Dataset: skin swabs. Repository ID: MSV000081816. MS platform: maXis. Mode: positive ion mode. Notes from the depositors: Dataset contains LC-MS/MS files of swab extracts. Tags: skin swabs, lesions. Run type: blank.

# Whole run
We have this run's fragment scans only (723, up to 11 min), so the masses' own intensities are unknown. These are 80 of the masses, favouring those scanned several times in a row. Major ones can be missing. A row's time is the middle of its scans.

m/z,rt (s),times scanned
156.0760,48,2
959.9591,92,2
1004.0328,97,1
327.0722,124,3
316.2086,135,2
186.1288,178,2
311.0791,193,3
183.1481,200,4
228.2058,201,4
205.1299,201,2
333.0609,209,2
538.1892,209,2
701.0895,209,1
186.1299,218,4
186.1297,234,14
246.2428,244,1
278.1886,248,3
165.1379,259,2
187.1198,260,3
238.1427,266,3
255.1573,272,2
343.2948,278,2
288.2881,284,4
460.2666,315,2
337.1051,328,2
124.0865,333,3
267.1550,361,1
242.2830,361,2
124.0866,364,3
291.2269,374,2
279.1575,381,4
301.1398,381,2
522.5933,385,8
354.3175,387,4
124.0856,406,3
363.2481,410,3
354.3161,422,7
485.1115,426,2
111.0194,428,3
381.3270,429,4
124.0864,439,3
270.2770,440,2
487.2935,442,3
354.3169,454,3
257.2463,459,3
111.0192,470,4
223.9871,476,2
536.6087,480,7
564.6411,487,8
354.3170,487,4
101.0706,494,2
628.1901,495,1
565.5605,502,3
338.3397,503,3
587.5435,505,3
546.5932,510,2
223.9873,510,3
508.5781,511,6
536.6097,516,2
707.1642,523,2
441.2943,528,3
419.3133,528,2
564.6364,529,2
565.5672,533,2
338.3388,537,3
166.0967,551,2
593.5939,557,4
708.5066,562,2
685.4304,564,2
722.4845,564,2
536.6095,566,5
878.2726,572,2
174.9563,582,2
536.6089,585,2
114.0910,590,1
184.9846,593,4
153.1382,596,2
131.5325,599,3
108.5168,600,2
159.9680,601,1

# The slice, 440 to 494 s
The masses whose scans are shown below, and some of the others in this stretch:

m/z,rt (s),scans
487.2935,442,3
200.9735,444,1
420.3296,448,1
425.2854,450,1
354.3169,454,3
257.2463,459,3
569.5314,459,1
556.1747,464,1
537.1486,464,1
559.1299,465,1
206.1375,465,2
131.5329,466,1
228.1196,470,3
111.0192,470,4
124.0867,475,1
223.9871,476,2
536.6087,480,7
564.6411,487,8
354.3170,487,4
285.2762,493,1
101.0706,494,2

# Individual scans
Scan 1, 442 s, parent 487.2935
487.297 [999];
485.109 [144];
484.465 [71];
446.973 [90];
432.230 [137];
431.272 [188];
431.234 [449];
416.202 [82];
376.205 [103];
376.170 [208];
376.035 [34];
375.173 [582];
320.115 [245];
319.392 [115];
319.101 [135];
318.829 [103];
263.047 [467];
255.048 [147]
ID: Ion C29H44O4P+, likely [M+H]+ of C29H43O4P; structure open. Class: Organic phosphoric acids and derivatives. A better scan would help confirm this.
Assigned peaks:
- 375.173: C21H28O4P+
- 431.234: C25H36O4P+ (loss of C4H8)
- 431.272: C26H40O3P+ (loss of C3H4O)
- 487.297: C29H44O4P+ precursor
Possible structures for C29H43O4P [M+H]+ (probability):
- 45% CC(C)(C)c1cc2c(c(C(C)(C)C)c1)OP(=O)(O)Oc1c(cc(C(C)(C)C)cc1C(C)(C)C)C2
- 3% COP1(=O)Oc2c(cc(C(C)(C)C)cc2C(C)(C)C)-c2cc(C(C)(C)C)cc(C(C)(C)C)c2O1
- 3% CC(C)(C)c1cc(C(C)(C)C)c2cc1Cc1cc(c(C(C)(C)C)cc1C(C)(C)C)OP(=O)(O)O2
- 49% none of these

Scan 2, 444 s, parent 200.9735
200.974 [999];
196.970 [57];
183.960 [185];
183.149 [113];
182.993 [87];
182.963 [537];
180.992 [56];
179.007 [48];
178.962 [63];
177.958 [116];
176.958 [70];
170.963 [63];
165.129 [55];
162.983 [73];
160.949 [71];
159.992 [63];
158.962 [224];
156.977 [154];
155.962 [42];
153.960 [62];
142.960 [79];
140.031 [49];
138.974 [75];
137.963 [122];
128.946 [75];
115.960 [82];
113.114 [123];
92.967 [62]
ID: Losses from the precursor: H2O to 182.963, CH2O to 170.963, C2H2O to 158.962. No confident formula. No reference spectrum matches.

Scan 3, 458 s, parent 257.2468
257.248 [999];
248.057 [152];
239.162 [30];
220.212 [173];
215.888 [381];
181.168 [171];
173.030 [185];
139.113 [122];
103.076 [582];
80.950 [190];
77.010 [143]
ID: Ion C16H33O2+, likely [M+H]+ of C16H32O2; structure open.

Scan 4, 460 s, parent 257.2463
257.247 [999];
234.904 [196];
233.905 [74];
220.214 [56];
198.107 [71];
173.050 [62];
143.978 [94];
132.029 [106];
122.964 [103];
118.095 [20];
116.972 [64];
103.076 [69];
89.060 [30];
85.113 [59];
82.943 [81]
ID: Ion formula C16H33O2+; adduct and structure open. A better scan would help confirm this.

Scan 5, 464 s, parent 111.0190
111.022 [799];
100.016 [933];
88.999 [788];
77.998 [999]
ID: Best ion formula, uncertain: C2H8O3P+. A better scan would help confirm this.

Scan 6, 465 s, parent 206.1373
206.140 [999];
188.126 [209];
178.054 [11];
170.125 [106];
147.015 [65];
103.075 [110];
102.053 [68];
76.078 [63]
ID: Tentatively Dexpanthenol, CC(C)(CO)C(O)C(=O)NCCCO (C9H19NO4, [M+H]+). A better scan would help confirm this.
Assigned peaks:
- 103.075: C5H11O2+
- 188.126: C9H18NO3+ (loss of H2O)
- 206.140: C9H20NO4+ precursor
Possible structures for C9H19NO4 [M+H]+ (probability):
- 69% Dexpanthenol, CC(C)(CO)C(O)C(=O)NCCCO
- 4% 2,4-dihydroxy-N-(3-hydroxypropyl)-2,3-dimethylbutanamide, CC(CO)C(C)(O)C(=O)NCCCO
- 3% CC(O)CNC(=O)C(O)C(C)(C)CO (in silico)
- 24% none of these

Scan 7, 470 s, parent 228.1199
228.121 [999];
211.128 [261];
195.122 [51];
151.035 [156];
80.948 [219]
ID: Ion formula C9H19NNaO4+; adduct and structure open. This ion alone may not settle the call.

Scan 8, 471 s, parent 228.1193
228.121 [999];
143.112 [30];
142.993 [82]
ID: Ion formula C9H19NNaO4+; adduct and structure open. This ion alone may not settle the call.

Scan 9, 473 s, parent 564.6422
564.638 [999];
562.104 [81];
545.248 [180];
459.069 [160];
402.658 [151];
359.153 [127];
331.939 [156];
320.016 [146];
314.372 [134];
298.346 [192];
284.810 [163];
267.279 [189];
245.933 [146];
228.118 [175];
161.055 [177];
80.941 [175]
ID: Ion formula C39H82N+; adduct and structure open. A better scan would help confirm this.

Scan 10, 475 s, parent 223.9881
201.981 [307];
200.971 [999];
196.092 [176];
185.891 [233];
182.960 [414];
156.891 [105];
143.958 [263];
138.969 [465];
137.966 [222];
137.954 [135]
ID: Likely inorganic or metal-containing ion. A better scan would help confirm this.

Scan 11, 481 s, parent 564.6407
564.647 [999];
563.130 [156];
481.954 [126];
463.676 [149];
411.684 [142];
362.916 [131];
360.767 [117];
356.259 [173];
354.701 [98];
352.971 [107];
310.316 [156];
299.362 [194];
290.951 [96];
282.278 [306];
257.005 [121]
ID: Best ion formula, uncertain: C39H82N+. A better scan would help confirm this. Some main peaks are unassigned, so the spectrum may be mixed.

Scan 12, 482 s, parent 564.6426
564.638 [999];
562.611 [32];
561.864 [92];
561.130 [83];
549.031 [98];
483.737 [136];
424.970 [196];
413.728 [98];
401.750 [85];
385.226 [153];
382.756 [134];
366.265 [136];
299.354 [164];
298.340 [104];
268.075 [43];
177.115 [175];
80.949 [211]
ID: Best ion formula, uncertain: C39H82N+. A better scan would help confirm this. Some main peaks are unassigned, so the spectrum may be mixed.

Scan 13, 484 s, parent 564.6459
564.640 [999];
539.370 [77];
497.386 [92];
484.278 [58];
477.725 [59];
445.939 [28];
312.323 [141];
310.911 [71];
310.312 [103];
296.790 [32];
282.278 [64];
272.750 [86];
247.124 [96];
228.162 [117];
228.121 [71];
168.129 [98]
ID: Best ion formula, uncertain: C39H82N+. A better scan would help confirm this.

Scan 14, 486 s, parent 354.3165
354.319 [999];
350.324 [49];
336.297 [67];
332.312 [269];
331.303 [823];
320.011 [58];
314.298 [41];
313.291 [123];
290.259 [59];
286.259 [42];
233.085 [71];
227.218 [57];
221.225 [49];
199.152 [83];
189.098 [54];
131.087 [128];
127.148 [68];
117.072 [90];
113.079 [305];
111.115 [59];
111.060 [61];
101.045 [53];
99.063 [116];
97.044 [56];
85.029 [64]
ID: By mass alone: 127.148 C9H19+, 111.115 C8H15+, 85.029 C4H5O2+. No confident formula. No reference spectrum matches.

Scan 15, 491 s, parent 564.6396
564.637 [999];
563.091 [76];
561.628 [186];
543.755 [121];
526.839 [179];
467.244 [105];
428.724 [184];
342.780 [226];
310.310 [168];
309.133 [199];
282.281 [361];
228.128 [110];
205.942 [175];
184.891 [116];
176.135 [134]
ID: Best ion formula, uncertain: C39H82N+. A better scan would help confirm this. Some main peaks are unassigned, so the spectrum may be mixed.

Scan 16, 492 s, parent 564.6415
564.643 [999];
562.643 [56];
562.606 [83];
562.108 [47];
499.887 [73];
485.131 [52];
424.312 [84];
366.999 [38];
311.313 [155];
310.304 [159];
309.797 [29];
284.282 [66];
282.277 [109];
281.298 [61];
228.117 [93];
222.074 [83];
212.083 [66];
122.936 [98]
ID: Best ion formula, uncertain: C39H82N+. A better scan would help confirm this.

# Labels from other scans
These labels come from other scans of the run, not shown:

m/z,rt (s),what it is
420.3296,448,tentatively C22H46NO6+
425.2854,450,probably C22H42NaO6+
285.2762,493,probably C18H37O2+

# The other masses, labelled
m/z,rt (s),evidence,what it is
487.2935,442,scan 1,probably C29H43O4P [M+H]+
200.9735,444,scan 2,unknown
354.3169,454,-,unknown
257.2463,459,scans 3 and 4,probably C16H32O2 [M+H]+
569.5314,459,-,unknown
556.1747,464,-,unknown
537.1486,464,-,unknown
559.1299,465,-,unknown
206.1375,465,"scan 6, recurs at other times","tentatively Dexpanthenol, C9H19NO4 [M+H]+ (perhaps background, or a peak's tail)"
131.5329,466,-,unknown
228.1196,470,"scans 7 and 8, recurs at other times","probably C9H19NNaO4+ (perhaps background, or a peak's tail)"
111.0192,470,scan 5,tentatively C2H8O3P+
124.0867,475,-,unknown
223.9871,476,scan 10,probably an inorganic or metal-containing ion
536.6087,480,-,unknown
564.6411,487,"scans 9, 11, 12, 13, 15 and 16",probably C39H82N+
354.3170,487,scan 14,unknown
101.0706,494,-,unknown